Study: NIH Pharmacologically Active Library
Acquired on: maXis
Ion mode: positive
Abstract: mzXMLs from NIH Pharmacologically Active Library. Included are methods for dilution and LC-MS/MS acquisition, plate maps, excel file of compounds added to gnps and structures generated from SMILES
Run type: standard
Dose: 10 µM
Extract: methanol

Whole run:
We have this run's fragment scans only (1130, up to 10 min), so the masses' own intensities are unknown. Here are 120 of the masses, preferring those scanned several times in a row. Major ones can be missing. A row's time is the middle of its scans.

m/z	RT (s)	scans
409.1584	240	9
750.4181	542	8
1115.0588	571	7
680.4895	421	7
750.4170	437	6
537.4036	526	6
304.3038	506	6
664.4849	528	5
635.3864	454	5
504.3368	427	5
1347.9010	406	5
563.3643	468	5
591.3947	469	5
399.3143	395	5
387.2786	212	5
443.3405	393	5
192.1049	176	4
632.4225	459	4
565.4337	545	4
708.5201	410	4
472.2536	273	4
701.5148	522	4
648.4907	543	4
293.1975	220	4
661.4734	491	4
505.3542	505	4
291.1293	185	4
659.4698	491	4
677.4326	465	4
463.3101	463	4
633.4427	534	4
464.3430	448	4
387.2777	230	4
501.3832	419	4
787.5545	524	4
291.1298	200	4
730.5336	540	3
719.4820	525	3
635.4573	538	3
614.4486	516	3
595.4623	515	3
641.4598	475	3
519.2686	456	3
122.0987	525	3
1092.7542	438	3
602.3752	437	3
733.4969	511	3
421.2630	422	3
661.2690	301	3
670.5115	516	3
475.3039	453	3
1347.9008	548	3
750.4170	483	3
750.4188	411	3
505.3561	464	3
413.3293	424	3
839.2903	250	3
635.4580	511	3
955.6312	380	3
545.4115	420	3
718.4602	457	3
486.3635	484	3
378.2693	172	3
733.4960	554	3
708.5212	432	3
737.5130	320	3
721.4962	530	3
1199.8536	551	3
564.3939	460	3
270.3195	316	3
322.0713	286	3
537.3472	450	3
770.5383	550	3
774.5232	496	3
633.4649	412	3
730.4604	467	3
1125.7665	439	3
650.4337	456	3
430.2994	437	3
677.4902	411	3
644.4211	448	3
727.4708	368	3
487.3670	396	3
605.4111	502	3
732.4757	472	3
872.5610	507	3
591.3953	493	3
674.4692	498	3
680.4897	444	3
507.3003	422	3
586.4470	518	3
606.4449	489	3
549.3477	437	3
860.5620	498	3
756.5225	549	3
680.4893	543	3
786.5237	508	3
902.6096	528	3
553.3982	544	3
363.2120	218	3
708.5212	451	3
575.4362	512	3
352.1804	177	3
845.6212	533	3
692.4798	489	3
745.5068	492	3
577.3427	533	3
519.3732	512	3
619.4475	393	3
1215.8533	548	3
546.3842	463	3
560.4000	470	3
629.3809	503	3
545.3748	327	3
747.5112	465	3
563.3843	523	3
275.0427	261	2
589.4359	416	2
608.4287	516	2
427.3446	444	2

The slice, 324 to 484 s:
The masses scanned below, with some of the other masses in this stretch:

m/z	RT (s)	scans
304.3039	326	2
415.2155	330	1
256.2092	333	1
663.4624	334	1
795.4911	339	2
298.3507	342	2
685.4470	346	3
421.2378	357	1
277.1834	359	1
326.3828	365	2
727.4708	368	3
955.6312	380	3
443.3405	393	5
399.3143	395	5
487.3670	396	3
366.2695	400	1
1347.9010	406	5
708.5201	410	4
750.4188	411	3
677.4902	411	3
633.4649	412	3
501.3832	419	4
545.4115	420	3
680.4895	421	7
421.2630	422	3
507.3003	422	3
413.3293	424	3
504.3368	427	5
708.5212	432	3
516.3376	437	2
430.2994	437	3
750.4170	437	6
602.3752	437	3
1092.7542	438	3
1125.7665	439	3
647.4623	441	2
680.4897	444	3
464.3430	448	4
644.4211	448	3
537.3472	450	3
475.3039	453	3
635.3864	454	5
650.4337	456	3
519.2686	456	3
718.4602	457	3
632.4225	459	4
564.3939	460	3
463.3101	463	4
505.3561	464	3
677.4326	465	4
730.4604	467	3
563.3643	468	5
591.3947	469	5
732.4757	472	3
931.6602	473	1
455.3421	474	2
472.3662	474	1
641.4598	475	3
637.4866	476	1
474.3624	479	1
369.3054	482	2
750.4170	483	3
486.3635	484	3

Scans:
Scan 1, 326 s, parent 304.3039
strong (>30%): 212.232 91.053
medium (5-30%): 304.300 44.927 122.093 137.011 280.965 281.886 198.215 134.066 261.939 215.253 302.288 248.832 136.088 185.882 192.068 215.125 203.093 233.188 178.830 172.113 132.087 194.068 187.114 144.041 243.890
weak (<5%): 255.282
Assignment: Best ion formula, uncertain: C21H38N+. A better scan would help confirm this. Much of the strong signal is not assigned to this ion.

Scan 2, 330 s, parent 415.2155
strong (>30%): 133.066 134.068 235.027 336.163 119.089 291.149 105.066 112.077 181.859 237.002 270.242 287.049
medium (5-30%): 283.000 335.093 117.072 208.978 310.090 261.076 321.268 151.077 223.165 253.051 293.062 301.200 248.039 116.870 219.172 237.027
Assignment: Best ion formula, uncertain: C24H31O6+. A better scan would help confirm this. Much of the strong signal is not assigned to this ion.

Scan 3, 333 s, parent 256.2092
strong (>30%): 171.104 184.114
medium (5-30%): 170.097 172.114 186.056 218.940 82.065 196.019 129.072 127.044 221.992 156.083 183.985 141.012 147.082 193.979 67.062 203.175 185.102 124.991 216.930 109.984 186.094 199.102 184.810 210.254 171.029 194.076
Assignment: Best ion formula, uncertain: C18H26N+. A better scan would help confirm this. Much of the strong signal is not assigned to this ion.

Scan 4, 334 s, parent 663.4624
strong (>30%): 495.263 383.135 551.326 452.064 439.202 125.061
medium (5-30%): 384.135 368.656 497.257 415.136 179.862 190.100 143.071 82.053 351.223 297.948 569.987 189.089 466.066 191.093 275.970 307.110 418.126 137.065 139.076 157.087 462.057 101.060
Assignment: Best ion formula, uncertain: C42H64O4P+. A better scan would help confirm this. Much of the strong signal is not assigned to this ion.

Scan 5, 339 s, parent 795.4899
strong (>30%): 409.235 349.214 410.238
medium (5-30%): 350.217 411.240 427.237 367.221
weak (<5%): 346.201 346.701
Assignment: Ion formula C48H68NaO8+; adduct and structure open. (p = 0.95).
Peak formulas, by exact mass:
  367.221: C22H32NaO3+

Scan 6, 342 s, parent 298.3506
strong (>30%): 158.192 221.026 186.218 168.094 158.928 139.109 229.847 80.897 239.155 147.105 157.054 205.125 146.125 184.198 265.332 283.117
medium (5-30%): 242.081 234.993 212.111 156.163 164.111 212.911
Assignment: Best ion formula, uncertain: C20H44N+. A better scan would help confirm this. Much of the strong signal is not assigned to this ion.

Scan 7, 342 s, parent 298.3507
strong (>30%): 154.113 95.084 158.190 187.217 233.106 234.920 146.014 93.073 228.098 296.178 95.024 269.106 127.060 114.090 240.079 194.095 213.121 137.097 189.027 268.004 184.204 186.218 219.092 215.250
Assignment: Best ion formula, uncertain: C20H44N+. A better scan would help confirm this. Much of the strong signal is not assigned to this ion.

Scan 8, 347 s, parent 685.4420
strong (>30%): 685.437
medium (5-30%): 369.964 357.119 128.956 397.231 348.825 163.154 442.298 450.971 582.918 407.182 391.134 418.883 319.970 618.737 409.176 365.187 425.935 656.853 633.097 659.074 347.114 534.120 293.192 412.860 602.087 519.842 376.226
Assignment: Best ion formula, uncertain: C42H63NaO4P+. Another ion of the same compound would help confirm this. Much of the strong signal is not assigned to this ion.

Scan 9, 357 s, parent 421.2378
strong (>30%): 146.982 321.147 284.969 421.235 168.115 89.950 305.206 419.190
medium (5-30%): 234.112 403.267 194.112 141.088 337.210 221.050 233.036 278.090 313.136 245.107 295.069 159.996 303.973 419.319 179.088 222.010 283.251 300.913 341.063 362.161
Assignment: Best ion formula, uncertain: C18H39NaO7P+. A better scan would help confirm this. Much of the strong signal is not assigned to this ion.

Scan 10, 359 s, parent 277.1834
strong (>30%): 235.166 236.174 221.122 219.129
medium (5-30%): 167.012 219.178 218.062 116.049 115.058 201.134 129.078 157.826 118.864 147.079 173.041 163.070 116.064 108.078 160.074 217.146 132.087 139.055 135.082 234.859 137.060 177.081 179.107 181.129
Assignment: Best ion formula, uncertain: C17H25O3+. A better scan would help confirm this. Much of the strong signal is not assigned to this ion.

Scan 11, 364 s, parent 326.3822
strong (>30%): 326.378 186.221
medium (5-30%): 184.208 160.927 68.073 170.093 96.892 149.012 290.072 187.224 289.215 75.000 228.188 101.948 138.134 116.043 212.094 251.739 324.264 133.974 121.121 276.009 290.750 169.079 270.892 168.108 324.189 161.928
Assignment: Best ion formula, uncertain: C22H48N+. A better scan would help confirm this.

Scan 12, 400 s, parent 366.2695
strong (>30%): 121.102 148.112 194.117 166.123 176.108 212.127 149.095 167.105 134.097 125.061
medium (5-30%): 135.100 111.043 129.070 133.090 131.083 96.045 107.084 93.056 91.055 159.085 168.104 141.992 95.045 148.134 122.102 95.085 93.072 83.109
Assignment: Ion formula C21H36NO4+; adduct and structure open. (p = 0.98).
Peak formulas, by exact mass:
  212.127: C11H18NO3+
  194.117: C11H16NO2+
  176.108: C11H14NO+
  167.105: C10H15O2+
  166.123: C10H16NO+
  149.095: C10H13O+
  148.134: C7H18NO2+
  148.112: C10H14N+
  135.100: C6H15O3+
  134.097: C9H12N+
  129.070: C10H9+
  121.102: C9H13+
  111.043: C6H7O2+
  107.084: C8H11+
  96.045: C5H6NO+
  95.085: C7H11+
  93.056: C3H9O3+
  91.055: C7H7+

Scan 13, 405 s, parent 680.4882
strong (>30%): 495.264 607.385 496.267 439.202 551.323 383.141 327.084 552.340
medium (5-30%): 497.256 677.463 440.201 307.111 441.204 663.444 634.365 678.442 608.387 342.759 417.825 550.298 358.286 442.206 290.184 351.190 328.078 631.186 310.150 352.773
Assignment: Best ion formula, uncertain: C42H67NO4P+. Another ion of the same compound would help confirm this. (p = 0.83).
Peak formulas, by exact mass:
  663.444: C42H64O4P+
  607.385: C38H56O4P+
  551.323: C34H48O4P+
  495.264: C30H40O4P+
  440.201: C25H31NO4P+
  439.202: C26H32O4P+
  383.141: C22H24O4P+
  290.184: C14H29NO3P+

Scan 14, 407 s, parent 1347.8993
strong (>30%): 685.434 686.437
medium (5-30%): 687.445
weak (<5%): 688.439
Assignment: Best ion formula, uncertain: C84H126NaO8P2+. Another ion of the same compound would help confirm this. Much of the strong signal is not assigned to this ion.

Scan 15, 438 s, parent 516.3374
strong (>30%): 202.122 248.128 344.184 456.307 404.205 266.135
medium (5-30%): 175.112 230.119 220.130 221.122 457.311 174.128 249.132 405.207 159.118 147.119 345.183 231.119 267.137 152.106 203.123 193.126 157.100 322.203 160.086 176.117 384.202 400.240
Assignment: Ion C28H47NNaO6+, likely [M+Na]+ of C28H47NO6; structure open. (p = 0.89).
Peak formulas, by exact mass:
  456.307: C26H43NNaO4+
  404.205: C20H31NNaO6+
  400.240: C22H35NNaO4+
  344.184: C18H27NNaO4+
  322.203: C18H28NO4+
  231.119: C9H20NaO5+
  230.119: C14H16NO2+
  175.112: C12H15O+
  174.128: C12H16N+

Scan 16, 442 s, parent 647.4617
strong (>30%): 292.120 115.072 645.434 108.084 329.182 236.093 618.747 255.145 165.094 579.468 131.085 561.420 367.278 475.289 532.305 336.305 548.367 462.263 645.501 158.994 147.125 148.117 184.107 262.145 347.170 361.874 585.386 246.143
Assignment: Best ion formula, uncertain: C42H64O3P+. A better scan would help confirm this. Much of the strong signal is not assigned to this ion.

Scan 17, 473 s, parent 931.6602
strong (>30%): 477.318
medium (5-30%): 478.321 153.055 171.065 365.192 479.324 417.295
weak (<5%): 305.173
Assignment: Best ion formula, uncertain: C52H92NaO12+. Another ion of the same compound would help confirm this. (p = 0.60).
Peak formulas, by exact mass:
  171.065: C8H11O4+
  153.055: C8H9O3+

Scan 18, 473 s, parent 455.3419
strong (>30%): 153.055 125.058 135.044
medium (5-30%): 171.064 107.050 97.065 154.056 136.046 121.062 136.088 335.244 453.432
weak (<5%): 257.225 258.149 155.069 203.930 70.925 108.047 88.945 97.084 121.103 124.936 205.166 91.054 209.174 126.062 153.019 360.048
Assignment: Best ion formula, uncertain: C26H47O6+. Another ion of the same compound would help confirm this. (p = 0.74).
Peak formulas, by exact mass:
  335.244: C17H35O6+
  171.064: C8H11O4+
  155.069: C8H11O3+
  153.055: C8H9O3+
  153.019: C7H5O4+
  135.044: C8H7O2+
  125.058: C7H9O2+
  107.050: C7H7O+
  97.065: C6H9O+
  91.054: C7H7+

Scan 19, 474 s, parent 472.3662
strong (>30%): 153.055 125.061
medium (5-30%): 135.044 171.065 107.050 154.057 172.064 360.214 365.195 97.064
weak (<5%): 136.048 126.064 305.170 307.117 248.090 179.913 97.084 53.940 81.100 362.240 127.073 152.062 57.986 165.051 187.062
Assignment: Ion C26H50NO6+, likely [M+NH4]+ of C26H46O6; structure open. (p = 0.87).
Peak formulas, by exact mass:
  171.065: C8H11O4+
  153.055: C8H9O3+
  135.044: C8H7O2+
  125.061: C7H9O2+
  107.050: C7H7O+
  97.064: C6H9O+

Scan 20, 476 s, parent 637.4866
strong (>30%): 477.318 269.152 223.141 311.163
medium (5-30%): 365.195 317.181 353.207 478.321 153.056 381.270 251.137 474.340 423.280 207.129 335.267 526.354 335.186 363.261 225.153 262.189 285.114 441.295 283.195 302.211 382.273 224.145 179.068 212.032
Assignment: Ion C36H65N2O7+, likely [M+H]+ of C36H64N2O7; structure open. Another ion of the same compound would help confirm this. (p = 0.80).
Peak formulas, by exact mass:
  477.318: C28H45O6+
  474.340: C25H48NO7+
  441.295: C23H41N2O6+
  423.280: C23H39N2O5+
  365.195: C20H29O6+
  363.261: C21H35N2O3+
  353.207: C18H29N2O5+
  335.267: C20H35N2O2+
  335.186: C19H27O5+
  311.163: C20H23O3+
  302.211: C19H28NO2+
  251.137: C13H19N2O3+
  179.068: C10H11O3+
  153.056: C8H9O3+

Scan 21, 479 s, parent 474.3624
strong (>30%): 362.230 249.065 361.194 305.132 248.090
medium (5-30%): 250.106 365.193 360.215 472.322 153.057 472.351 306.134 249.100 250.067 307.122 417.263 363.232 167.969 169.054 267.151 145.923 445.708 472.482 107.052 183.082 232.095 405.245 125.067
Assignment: Best ion formula, uncertain: C26H50NO6+. The selected precursor is its M+2 isotope peak.

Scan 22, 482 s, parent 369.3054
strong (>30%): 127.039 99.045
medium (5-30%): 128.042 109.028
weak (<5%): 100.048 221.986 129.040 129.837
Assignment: Best ion formula, uncertain: C22H41O4+. (p = 0.80).
Peak formulas, by exact mass:
  127.039: C6H7O3+
  109.028: C6H5O2+
  99.045: C5H7O2+

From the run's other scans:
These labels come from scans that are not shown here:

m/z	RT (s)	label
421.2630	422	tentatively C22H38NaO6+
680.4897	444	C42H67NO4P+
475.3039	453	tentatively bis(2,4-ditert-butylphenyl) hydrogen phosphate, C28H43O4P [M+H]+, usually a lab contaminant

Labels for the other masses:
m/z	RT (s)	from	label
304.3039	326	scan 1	tentatively C21H38N+ (the spectrum may be mixed)
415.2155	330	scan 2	tentatively C24H31O6+ (the spectrum may be mixed)
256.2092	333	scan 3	tentatively C18H26N+ (the spectrum may be mixed)
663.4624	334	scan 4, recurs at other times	tentatively C42H64O4P+ (the spectrum may be mixed) (perhaps background, or a peak's tail)
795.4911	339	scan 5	C48H68NaO8+
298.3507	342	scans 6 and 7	tentatively C20H44N+ (the spectrum may be mixed)
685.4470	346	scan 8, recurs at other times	tentatively C42H63NaO4P+ (the spectrum may be mixed) (perhaps background, or a peak's tail)
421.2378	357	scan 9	tentatively C18H39NaO7P+ (the spectrum may be mixed)
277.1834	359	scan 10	tentatively C17H25O3+ (the spectrum may be mixed)
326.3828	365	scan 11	tentatively C22H48N+
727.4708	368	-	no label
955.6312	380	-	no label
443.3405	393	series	likely an ethoxylated polymer, in a series with steps of C2H4O
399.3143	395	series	likely an ethoxylated polymer, in a series with steps of C2H4O
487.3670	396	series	likely an ethoxylated polymer, in a series with steps of C2H4O
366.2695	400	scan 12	C21H36NO4+
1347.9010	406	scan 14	tentatively C84H126NaO8P2+ (the spectrum may be mixed)
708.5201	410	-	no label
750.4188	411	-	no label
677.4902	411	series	likely an ethoxylated polymer, in a series with steps of C2H4O
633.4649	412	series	likely an ethoxylated polymer, in a series with steps of C2H4O
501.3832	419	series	likely an ethoxylated polymer, in a series with steps of C2H4O
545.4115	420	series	likely an ethoxylated polymer, in a series with steps of C2H4O
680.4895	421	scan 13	tentatively C42H67NO4P+
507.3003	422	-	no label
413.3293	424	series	likely an ethoxylated polymer, in a series with steps of C2H4O
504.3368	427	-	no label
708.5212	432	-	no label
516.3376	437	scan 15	probably C28H47NO6 [M+Na]+
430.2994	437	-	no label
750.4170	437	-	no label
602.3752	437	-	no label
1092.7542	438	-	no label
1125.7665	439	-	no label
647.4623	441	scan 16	tentatively C42H64O3P+ (the spectrum may be mixed)
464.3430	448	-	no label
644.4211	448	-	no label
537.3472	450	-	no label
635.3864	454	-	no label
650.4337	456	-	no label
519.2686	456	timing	probably [M+2Na-H]+ of the molecule that gives 475.3039 (C28H43O4P), usually a lab contaminant
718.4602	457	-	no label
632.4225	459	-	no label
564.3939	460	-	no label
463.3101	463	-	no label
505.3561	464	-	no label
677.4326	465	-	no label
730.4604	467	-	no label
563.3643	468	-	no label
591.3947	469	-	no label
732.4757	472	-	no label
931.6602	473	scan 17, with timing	probably [2M+Na]+ of the molecule that gives 472.3662 (C26H46O6)
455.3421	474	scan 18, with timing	probably [M+H]+ of the molecule that gives 472.3662 (C26H46O6)
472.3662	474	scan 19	probably C26H46O6 [M+NH4]+
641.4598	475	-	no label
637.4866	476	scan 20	probably C36H64N2O7 [M+H]+
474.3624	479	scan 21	perhaps an isotope peak of C26H50NO6+
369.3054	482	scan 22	tentatively C22H41O4+
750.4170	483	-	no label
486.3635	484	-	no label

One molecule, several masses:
- At 453 s, 2 masses probably come from one molecule, tentatively bis(2,4-ditert-butylphenyl) hydrogen phosphate (C28H43O4P), usually a lab contaminant: 475.3039 [M+H]+ and 519.2686 [M+2Na-H]+.
- At 474 s, 3 masses probably come from one molecule, C26H46O6: 472.3662 [M+NH4]+, 455.3421 [M+H]+ and 931.6602 [2M+Na]+.